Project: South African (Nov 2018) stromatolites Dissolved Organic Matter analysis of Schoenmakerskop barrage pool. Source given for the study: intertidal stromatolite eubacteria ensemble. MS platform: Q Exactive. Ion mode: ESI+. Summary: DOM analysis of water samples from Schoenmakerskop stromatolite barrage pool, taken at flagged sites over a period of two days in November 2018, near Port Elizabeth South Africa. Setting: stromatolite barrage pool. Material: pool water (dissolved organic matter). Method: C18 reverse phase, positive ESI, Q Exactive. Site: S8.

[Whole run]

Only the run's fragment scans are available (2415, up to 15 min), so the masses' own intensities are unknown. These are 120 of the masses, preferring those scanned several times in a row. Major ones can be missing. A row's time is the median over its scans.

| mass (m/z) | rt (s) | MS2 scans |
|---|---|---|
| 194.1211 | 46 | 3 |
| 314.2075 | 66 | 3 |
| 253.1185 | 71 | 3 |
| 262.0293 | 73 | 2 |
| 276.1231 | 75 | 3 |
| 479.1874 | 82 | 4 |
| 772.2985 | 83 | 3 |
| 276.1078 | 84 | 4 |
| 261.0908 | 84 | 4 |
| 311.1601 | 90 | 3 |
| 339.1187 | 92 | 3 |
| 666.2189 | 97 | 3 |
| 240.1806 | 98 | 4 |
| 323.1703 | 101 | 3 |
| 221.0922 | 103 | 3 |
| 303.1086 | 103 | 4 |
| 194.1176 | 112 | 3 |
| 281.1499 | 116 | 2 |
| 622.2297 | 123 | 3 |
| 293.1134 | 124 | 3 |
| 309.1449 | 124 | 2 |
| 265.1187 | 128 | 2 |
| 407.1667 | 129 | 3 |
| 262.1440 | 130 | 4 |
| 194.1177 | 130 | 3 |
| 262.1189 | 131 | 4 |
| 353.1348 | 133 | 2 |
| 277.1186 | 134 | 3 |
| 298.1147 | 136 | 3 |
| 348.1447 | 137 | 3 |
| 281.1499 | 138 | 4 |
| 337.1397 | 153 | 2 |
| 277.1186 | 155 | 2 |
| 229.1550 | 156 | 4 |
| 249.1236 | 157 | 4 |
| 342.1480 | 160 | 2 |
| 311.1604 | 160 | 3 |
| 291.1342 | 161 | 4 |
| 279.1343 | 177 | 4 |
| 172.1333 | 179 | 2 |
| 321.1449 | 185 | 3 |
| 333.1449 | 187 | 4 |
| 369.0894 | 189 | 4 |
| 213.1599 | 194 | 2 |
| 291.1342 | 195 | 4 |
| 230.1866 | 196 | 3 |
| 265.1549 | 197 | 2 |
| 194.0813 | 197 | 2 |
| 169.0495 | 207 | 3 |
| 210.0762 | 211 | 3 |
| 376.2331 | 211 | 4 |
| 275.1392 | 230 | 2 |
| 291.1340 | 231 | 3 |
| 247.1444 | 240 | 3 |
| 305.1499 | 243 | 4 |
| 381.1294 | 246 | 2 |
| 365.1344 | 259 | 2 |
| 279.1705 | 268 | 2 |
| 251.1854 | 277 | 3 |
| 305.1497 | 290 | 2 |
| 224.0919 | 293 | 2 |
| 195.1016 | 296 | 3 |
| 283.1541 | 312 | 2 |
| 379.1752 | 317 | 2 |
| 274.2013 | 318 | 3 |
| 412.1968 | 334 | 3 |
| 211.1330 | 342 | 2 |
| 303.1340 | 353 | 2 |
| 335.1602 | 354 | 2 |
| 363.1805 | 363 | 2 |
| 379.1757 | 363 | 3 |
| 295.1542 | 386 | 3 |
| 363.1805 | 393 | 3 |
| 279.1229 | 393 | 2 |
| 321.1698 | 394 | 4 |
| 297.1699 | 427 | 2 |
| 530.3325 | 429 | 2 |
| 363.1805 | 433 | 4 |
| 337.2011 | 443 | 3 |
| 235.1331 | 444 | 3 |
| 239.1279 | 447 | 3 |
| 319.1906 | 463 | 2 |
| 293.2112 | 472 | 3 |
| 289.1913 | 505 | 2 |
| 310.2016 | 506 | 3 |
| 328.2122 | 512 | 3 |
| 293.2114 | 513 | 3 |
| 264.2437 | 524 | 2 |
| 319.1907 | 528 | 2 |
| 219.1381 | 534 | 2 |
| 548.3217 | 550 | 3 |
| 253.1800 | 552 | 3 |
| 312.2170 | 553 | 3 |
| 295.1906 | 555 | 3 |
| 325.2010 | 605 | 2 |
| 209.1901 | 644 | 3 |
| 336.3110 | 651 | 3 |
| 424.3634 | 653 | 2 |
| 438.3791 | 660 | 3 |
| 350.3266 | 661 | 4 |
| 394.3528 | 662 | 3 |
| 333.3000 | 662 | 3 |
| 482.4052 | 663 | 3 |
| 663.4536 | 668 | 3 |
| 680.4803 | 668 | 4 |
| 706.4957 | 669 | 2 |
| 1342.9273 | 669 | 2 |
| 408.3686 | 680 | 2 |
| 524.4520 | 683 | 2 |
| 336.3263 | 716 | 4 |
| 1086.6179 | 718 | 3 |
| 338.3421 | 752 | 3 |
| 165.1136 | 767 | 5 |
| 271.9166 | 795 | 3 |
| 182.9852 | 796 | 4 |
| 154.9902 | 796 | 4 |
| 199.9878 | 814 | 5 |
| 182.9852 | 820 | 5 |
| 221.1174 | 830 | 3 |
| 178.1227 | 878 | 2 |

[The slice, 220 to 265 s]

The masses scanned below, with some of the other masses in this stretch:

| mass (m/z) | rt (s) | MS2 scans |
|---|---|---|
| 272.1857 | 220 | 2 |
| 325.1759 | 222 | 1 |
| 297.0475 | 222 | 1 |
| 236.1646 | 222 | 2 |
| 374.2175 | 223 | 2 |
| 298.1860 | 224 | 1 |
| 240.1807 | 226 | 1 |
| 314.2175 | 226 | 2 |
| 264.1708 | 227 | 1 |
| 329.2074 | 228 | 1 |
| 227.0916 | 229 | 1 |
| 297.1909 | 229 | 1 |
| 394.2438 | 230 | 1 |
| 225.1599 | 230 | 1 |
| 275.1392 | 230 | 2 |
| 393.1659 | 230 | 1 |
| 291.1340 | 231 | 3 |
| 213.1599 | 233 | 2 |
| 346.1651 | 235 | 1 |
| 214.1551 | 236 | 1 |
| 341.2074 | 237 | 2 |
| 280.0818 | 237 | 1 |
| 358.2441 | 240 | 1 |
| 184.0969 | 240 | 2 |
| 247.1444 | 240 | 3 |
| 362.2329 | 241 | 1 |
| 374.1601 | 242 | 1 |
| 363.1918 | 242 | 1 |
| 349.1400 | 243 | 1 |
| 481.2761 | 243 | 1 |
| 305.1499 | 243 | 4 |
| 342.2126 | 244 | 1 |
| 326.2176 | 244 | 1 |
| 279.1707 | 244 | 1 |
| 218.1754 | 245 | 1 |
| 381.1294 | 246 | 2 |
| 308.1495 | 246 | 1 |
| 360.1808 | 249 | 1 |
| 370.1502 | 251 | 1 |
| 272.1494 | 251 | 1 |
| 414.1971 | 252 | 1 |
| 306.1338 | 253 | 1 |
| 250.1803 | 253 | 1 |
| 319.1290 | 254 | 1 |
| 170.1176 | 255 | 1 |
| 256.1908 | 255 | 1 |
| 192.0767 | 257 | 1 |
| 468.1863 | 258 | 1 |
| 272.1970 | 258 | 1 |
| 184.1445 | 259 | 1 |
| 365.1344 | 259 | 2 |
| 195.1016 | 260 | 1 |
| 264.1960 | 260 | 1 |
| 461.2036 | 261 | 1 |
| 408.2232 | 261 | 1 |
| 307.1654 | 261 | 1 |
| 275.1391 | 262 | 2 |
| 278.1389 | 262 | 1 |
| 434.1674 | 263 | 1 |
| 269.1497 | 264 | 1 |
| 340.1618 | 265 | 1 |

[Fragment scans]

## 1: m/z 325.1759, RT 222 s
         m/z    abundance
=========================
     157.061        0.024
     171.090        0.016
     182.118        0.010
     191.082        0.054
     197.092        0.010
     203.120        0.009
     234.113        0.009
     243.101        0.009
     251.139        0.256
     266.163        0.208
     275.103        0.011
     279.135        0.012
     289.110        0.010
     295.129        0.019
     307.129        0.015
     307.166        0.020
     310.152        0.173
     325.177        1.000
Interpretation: C16H25N2O5+; most likely C16H24N2O5 as [M+H]+. No structure assigned.
Annotated peaks:
- 325.177 precursor
- 310.152 C15H22N2O5+•
- 307.166 C16H23N2O4+
- 295.129 C14H19N2O5+
- 266.163 C14H22N2O3+•
- 251.139 C13H19N2O3+
- 197.092 C9H13N2O3+
- 191.082 C10H11N2O2+
- 157.061 C6H9N2O3+

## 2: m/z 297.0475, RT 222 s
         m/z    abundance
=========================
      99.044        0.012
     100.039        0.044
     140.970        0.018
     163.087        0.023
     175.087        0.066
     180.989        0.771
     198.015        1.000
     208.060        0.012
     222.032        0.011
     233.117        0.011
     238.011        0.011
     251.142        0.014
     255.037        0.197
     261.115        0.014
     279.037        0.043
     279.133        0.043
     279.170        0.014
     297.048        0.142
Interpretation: C11H13N4O2S2+; most likely C11H12N4O2S2 as [M+H]+. No structure assigned.
Annotated peaks:
- 297.048 precursor
- 279.037 C11H11N4OS2+
- 255.037 C9H11N4OS2+
- 198.015 C7H8N3S2+
- 180.989 C7H5N2S2+
- 175.087 C10H11N2O+
- 100.039 C4H6NO2+
Ranked candidates for C11H12N4O2S2 [M+H]+:
- CC(=O)NCC(=O)NCc1nc(-c2nccs2)cs1 (in silico) (0.15)
- other (0.85)

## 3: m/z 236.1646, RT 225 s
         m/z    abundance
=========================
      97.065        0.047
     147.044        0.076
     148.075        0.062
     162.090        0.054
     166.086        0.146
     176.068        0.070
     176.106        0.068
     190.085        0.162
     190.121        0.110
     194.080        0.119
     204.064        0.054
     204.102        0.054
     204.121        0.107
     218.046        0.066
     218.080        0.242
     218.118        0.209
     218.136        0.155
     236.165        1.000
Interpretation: Best ion formula, uncertain: C14H22NO2+.

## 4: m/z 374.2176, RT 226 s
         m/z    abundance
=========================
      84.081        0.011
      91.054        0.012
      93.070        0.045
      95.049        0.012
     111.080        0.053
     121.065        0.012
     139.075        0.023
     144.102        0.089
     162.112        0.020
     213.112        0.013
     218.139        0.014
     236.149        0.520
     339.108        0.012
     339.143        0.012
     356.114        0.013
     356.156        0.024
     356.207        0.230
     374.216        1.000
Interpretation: A weak lead: LDGTS 8:2;O, C18H31NO7, [M+H]+.
Annotated peaks:
- 374.216 precursor
- 356.207 C18H30NO6+
- 236.149 C10H22NO5+
- 144.102 C7H14NO2+
- 139.075 C8H11O2+
- 111.080 C7H11O+
- 93.070 C7H9+

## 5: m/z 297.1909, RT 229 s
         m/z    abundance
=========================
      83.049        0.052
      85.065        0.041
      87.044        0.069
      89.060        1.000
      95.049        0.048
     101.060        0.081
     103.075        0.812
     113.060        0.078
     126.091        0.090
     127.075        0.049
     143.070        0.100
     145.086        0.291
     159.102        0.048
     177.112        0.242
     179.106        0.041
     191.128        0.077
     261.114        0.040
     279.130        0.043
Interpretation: C13H29O7+; most likely C13H28O7 as [M+H]+. No structure assigned.
Annotated peaks:
- 191.128 C9H19O4+
- 179.106 C11H15O2+
- 177.112 C8H17O4+
- 159.102 C8H15O3+
- 145.086 C7H13O3+
- 143.070 C7H11O3+
- 127.075 C7H11O2+
- 113.060 C6H9O2+
- 103.075 C5H11O2+
- 101.060 C5H9O2+
- 95.049 C6H7O+
- 89.060 C4H9O2+
- 87.044 C4H7O2+
- 85.065 C5H9O+
- 83.049 C5H7O+

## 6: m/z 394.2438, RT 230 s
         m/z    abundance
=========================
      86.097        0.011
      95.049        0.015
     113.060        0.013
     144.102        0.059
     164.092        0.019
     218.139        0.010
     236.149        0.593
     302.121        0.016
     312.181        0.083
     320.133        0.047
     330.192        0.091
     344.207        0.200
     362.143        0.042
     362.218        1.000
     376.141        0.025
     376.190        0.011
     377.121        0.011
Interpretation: Best ion formula, uncertain: C18H36NO8+.
Annotated peaks:
- 362.218 C17H32NO7+
- 344.207 C17H30NO6+
- 330.192 C16H28NO6+
- 312.181 C16H26NO5+
- 236.149 C10H22NO5+
- 144.102 C7H14NO2+

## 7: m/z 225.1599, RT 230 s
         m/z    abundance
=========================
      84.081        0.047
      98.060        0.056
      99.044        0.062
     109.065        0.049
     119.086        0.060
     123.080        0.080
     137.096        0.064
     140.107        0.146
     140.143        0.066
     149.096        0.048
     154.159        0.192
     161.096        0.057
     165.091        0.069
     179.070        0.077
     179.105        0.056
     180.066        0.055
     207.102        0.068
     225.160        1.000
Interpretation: C12H21N2O2+; most likely C12H20N2O2 as [M+H]+. No structure assigned.
Annotated peaks:
- 225.160 precursor
- 165.091 C10H13O2+
- 161.096 C11H13O+
- 154.159 C10H20N+
- 149.096 C10H13O+
- 140.143 C9H18N+
- 140.107 C8H14NO+
- 137.096 C9H13O+
- 123.080 C8H11O+
- 119.086 C9H11+
- 109.065 C7H9O+
- 99.044 C5H7O2+
- 98.060 C5H8NO+
- 84.081 C5H10N+
Ranked candidates for C12H20N2O2 [M+H]+:
- 1-[4-(2-oxopyrrolidin-1-yl)butyl]pyrrolidin-2-one, O=C1CCCN1CCCCN1CCCC1=O (0.11)
- N-[4-[[(E)-but-2-enoyl]amino]butyl]but-2-enamide, CC=CC(=O)NCCCCNC(=O)C=CC (0.06)
- other (0.83)

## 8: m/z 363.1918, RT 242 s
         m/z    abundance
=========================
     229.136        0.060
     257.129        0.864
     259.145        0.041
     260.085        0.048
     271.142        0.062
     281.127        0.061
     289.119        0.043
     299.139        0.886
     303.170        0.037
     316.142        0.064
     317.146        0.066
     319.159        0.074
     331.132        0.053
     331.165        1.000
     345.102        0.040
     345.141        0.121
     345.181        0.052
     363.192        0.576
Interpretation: Best ion formula, uncertain: C19H27N2O5+.
Annotated peaks:
- 363.192 precursor
- 345.181 C19H25N2O4+
- 331.165 C18H23N2O4+
- 299.139 C17H19N2O3+
- 289.119 C15H17N2O4+
- 281.127 C17H17N2O2+
- 259.145 C15H19N2O2+
- 257.129 C15H17N2O2+

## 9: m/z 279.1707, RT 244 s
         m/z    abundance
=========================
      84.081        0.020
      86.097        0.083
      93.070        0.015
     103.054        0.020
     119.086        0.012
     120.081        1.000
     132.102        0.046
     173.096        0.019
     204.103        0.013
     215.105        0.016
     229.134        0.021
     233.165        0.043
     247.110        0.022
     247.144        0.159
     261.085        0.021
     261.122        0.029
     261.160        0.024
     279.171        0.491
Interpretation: Level 3: C15H22N2O3 | [M+H]+ | H-Phe-Leu-OH or isomer | CC(C)CC(NC(=O)C(N)Cc1ccccc1)C(=O)O Ambiguous: Phenylalanylisoleucine (CCC(C)C(NC(=O)C(N)Cc1ccccc1)C(=O)O) fits too.
Annotated peaks:
- 279.171 precursor
- 233.165 C14H21N2O+
- 132.102 C6H14NO2+
- 120.081 C8H10N+
- 103.054 C8H7+
- 86.097 C5H12N+
- 84.081 C5H10N+

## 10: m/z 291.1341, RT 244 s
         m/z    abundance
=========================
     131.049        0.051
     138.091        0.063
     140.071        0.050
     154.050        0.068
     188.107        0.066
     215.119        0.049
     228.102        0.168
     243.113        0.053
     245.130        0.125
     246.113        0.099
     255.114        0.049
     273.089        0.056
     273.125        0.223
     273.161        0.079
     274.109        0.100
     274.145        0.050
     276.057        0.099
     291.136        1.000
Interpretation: Neutral losses: CH3NO to 246.113. By mass alone: 154.050 C7H8NO3+, 140.071 C7H10NO2+, 138.091 C8H12NO+.

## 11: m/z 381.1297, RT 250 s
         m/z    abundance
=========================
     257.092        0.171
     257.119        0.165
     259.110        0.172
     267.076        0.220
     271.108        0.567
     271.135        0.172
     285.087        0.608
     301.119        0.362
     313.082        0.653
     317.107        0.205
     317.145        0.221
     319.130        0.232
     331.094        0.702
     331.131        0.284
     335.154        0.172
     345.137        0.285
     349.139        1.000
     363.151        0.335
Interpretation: Composition C17H21N2O8+; not identified further. A better scan would help confirm this.

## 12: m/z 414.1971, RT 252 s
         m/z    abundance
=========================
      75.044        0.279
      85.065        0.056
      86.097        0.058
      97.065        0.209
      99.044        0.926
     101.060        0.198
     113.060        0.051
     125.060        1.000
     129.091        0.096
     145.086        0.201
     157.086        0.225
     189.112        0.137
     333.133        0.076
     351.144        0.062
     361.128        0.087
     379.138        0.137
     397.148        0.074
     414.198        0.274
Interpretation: C16H32NO11+; most likely C16H28O11 as [M+NH4]+. No structure assigned.
Annotated peaks:
- 414.198 precursor
- 189.112 C9H17O4+
- 157.086 C8H13O3+
- 145.086 C7H13O3+
- 129.091 C7H13O2+
- 125.060 C7H9O2+
- 113.060 C6H9O2+
- 101.060 C5H9O2+
- 99.044 C5H7O2+
- 97.065 C6H9O+
- 85.065 C5H9O+
- 75.044 C3H7O2+

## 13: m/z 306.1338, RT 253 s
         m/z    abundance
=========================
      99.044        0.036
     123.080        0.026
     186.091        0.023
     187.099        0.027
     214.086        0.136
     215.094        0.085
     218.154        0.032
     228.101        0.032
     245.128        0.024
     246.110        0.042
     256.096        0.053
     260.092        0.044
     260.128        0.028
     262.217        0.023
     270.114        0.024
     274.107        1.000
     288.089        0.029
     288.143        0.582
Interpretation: C16H20NO5+; most likely C16H19NO5 as [M+H]+. No structure assigned.
Annotated peaks:
- 274.107 C15H16NO4+
- 260.092 C14H14NO4+
- 256.096 C15H14NO3+
- 214.086 C13H12NO2+

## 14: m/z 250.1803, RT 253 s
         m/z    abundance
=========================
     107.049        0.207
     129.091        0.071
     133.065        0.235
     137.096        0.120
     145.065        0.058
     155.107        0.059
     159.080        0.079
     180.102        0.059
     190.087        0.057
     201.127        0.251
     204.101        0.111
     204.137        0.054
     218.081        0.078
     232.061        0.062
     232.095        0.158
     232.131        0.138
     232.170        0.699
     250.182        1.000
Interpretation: Neutral losses: H2O to 232.170. Ranked ion formulas (unconfirmed): C15H24NO2+, score 0.92. Top candidate: [M+H]+ of C15H23NO2. Under C15H24NO2+: assigned ions: 232.170 C15H22NO+, 201.127 C14H17O+, 180.102 C10H14NO2+, 155.107 C9H15O2+, 137.096 C9H13O+, 133.065 C9H9O+, 129.091 C7H13O2+, 107.049 C7H7O+. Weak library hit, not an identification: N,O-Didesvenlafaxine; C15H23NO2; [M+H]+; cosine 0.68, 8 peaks.

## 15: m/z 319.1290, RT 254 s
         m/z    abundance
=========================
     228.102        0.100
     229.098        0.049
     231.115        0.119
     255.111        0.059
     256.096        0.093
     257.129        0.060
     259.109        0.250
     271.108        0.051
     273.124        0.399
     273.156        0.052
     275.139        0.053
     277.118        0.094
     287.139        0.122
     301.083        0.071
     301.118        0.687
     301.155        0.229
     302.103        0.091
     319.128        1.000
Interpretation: Best ion formula, uncertain: C16H19N2O5+.
Annotated peaks:
- 319.128 precursor
- 302.103 C16H16NO5+
- 301.118 C16H17N2O4+
- 277.118 C14H17N2O4+
- 275.139 C15H19N2O3+
- 273.124 C15H17N2O3+
- 271.108 C15H15N2O3+
- 259.109 C14H15N2O3+
- 257.129 C15H17N2O2+
- 256.096 C15H14NO3+
- 229.098 C13H13N2O2+
- 228.102 C14H14NO2+

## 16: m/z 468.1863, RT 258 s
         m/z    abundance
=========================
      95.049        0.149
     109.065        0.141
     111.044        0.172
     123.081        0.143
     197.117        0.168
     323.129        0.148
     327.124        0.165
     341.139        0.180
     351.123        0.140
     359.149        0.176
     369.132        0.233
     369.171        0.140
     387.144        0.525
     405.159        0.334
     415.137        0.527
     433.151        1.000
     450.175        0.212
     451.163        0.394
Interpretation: Composition C22H30NO10+; not identified further.
Annotated peaks:
- 450.175 C22H28NO9+
- 387.144 C21H23O7+
- 369.132 C21H21O6+
- 359.149 C20H23O6+
- 351.123 C21H19O5+
- 341.139 C20H21O5+
- 327.124 C19H19O5+
- 323.129 C20H19O4+
- 197.117 C11H17O3+
- 123.081 C8H11O+
- 111.044 C6H7O2+
- 109.065 C7H9O+
- 95.049 C6H7O+

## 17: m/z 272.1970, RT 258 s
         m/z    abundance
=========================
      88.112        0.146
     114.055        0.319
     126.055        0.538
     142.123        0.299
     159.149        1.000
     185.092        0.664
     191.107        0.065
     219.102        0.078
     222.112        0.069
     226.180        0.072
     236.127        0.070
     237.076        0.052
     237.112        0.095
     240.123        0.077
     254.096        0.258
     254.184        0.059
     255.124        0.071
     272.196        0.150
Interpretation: C13H26N3O3+; most likely C13H25N3O3 as [M+H]+. No structure assigned.
Annotated peaks:
- 272.196 precursor
- 185.092 C8H13N2O3+
- 159.149 C8H19N2O+
- 142.123 C8H16NO+
- 126.055 C6H8NO2+
- 114.055 C5H8NO2+
- 88.112 C5H14N+

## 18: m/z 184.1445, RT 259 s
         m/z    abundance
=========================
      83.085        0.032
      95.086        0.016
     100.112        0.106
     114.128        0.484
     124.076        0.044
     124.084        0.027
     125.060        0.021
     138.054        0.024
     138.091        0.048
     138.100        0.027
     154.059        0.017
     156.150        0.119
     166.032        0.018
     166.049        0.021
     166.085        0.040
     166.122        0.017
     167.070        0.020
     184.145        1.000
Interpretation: C9H18N3O+; most likely C9H17N3O as [M+H]+. No structure assigned.
Annotated peaks:
- 184.145 precursor
- 156.150 C8H18N3+
- 138.091 C8H12NO+
- 124.076 C7H10NO+
- 114.128 C7H16N+
- 100.112 C6H14N+
- 83.085 C6H11+
Ranked candidates for C9H17N3O [M+H]+:
- 2-amino-4-hexyl-1,4-dihydroimidazol-5-one, CCCCCCC1N=C(N)NC1=O (0.14)
- CCCCCC1C(=O)N=C(N)N1C (in silico) (0.09)
- other (0.77)

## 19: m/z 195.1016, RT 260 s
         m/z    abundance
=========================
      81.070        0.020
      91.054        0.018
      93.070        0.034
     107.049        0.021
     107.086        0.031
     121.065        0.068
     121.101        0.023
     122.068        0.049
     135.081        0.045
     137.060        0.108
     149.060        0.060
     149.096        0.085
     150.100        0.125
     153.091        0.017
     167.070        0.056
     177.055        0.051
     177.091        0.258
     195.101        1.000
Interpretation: C11H15O3+; most likely C11H14O3 as [M+H]+. No structure assigned.
Annotated peaks:
- 195.101 precursor
- 177.091 C11H13O2+
- 167.070 C9H11O3+
- 153.091 C9H13O2+
- 149.096 C10H13O+
- 149.060 C9H9O2+
- 137.060 C8H9O2+
- 135.081 C9H11O+
- 121.065 C8H9O+
- 107.086 C8H11+
- 107.049 C7H7O+
- 93.070 C7H9+
- 91.054 C7H7+
- 81.070 C6H9+
Ranked candidates for C11H14O3 [M+H]+:
- Dehydrololiolide, (R)-, CC1(C)CC(=O)CC2(C)OC(=O)C=C12 (0.13)
- other (0.87)

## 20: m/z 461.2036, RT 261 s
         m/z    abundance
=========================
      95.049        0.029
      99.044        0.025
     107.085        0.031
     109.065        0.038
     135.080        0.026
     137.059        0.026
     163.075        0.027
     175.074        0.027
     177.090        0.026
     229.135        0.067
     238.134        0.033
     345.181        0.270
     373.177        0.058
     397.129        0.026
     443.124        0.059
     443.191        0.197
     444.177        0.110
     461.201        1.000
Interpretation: Best ion formula, uncertain: C22H29N4O7+.
Annotated peaks:
- 461.201 precursor
- 444.177 C22H26N3O7+
- 373.177 C20H25N2O5+
- 345.181 C19H25N2O4+
- 238.134 C15H16N3+
- 177.090 C11H13O2+
- 175.074 C11H11O2+
- 163.075 C10H11O2+
- 137.059 C8H9O2+
- 135.080 C9H11O+
- 109.065 C7H9O+
- 107.085 C8H11+
- 99.044 C5H7O2+
- 95.049 C6H7O+

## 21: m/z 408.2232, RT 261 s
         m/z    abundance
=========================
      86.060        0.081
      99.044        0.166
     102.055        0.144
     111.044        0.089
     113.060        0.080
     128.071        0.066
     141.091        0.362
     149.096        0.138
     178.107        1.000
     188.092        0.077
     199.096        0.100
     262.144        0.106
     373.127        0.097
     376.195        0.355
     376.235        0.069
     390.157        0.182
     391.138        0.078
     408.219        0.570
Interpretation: By mass alone: 149.096 C10H13O+, 141.091 C8H13O2+, 128.071 C6H10NO2+, 113.060 C6H9O2+, 111.044 C6H7O2+, 102.055 C4H8NO2+, 99.044 C5H7O2+, 86.060 C4H8NO+.

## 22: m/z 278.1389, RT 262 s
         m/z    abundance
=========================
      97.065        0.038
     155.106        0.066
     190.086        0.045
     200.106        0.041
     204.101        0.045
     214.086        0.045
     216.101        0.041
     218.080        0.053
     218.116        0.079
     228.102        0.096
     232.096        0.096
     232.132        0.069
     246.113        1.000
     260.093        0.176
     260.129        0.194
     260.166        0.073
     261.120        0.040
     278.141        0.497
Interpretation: C15H20NO4+; most likely C15H19NO4 as [M+H]+. No structure assigned.
Annotated peaks:
- 278.141 precursor
- 246.113 C14H16NO3+
- 232.096 C13H14NO3+
- 228.102 C14H14NO2+
- 218.080 C12H12NO3+
- 214.086 C13H12NO2+
- 204.101 C12H14NO2+
- 200.106 C13H14NO+
- 190.086 C11H12NO2+
- 155.106 C9H15O2+

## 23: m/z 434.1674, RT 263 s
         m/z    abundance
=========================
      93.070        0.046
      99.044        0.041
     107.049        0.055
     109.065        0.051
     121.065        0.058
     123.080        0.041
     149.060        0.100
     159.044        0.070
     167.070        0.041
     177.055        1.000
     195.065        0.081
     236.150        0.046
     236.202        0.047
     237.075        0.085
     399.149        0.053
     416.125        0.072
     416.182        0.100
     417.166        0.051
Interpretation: By mass alone: 121.065 C8H9O+, 109.065 C7H9O+, 107.049 C7H7O+. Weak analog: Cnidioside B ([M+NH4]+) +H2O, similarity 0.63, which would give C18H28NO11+.

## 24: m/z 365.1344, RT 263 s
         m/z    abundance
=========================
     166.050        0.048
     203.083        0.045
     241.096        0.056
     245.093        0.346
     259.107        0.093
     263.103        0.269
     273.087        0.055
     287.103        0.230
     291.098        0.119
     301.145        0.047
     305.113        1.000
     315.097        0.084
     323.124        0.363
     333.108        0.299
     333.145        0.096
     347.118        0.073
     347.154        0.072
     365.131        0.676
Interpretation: Neutral losses: CH4O to 333.108, C2H2O to 323.124, C2H4O2 to 305.113. Ranked ion formulas (unconfirmed): C17H21N2O7+, score 0.70. Top candidate: [M+H]+ of C17H20N2O7. Under C17H21N2O7+: fragment formulas: 333.108 C16H17N2O6+, 323.124 C15H19N2O6+, 315.097 C16H15N2O5+, 305.113 C15H17N2O5+, 291.098 C14H15N2O5+, 287.103 C15H15N2O4+, 273.087 C14H13N2O4+, 263.103 C13H15N2O4+, 259.107 C14H15N2O3+, 245.093 C13H13N2O3+, 241.096 C14H13N2O2+, 166.050 C8H8NO3+.

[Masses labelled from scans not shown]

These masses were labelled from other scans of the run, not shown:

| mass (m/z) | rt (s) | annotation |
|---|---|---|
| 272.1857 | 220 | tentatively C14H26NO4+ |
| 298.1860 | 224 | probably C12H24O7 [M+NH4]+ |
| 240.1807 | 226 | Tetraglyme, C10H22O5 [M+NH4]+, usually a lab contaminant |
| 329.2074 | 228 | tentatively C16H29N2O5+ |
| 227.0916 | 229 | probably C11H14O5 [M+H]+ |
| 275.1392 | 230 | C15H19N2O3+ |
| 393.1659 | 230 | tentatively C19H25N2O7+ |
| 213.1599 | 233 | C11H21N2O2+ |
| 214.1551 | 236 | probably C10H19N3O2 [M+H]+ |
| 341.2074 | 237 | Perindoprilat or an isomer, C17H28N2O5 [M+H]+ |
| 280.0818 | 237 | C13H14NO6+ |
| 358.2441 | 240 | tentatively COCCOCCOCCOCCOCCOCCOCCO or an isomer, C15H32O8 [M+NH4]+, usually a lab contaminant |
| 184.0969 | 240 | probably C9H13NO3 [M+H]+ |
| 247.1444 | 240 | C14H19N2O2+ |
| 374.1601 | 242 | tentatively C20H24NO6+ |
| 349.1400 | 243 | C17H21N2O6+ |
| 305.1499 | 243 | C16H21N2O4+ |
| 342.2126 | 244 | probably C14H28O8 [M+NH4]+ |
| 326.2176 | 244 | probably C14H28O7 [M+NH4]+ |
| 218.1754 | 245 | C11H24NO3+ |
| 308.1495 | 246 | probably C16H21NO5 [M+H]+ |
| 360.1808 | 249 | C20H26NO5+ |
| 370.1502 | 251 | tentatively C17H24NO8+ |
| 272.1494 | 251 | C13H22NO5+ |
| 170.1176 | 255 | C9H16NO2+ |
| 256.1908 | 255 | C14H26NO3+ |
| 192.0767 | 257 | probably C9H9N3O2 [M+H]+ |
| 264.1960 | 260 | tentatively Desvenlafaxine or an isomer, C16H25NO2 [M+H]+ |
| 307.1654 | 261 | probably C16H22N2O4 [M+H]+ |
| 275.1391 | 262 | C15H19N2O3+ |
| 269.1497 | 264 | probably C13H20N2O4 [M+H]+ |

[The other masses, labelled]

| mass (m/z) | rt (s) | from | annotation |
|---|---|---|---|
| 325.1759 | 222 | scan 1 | probably C16H24N2O5 [M+H]+ |
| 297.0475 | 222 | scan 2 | probably C11H12N4O2S2 [M+H]+ |
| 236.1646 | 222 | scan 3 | tentatively C14H22NO2+ |
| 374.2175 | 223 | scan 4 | tentatively LDGTS 8:2;O, C18H31NO7 [M+H]+ |
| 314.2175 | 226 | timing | probably [M+NH4]+ of the molecule that gives 297.1909 (C13H28O7) |
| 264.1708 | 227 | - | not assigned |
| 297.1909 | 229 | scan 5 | probably C13H28O7 [M+H]+ |
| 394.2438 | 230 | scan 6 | tentatively C18H36NO8+ |
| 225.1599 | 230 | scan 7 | probably C12H20N2O2 [M+H]+ |
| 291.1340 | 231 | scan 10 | not assigned |
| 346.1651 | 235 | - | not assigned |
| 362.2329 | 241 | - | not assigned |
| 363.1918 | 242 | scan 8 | tentatively C19H27N2O5+ |
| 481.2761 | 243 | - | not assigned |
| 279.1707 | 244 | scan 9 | tentatively H-Phe-Leu-OH or an isomer, C15H22N2O3 [M+H]+ |
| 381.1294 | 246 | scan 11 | probably C17H21N2O8+ |
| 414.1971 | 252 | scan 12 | probably C16H28O11 [M+NH4]+ |
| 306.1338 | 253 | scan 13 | probably C16H19NO5 [M+H]+ |
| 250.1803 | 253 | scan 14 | not assigned |
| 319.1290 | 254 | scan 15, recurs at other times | tentatively C16H19N2O5+ (perhaps background, or a peak's tail) |
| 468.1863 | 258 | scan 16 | C22H30NO10+ |
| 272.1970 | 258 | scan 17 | probably C13H25N3O3 [M+H]+ |
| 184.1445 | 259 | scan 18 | probably C9H17N3O [M+H]+ |
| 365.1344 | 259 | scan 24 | not assigned |
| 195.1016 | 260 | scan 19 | probably C11H14O3 [M+H]+ |
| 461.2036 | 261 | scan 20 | tentatively C22H29N4O7+ |
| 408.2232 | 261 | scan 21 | not assigned |
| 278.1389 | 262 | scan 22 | probably C15H19NO4 [M+H]+ |
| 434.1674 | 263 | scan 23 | not assigned |
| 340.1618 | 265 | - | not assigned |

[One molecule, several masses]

- At 229 s, 2 masses probably come from one molecule, C13H28O7: 297.1909 [M+H]+ and 314.2175 [M+NH4]+.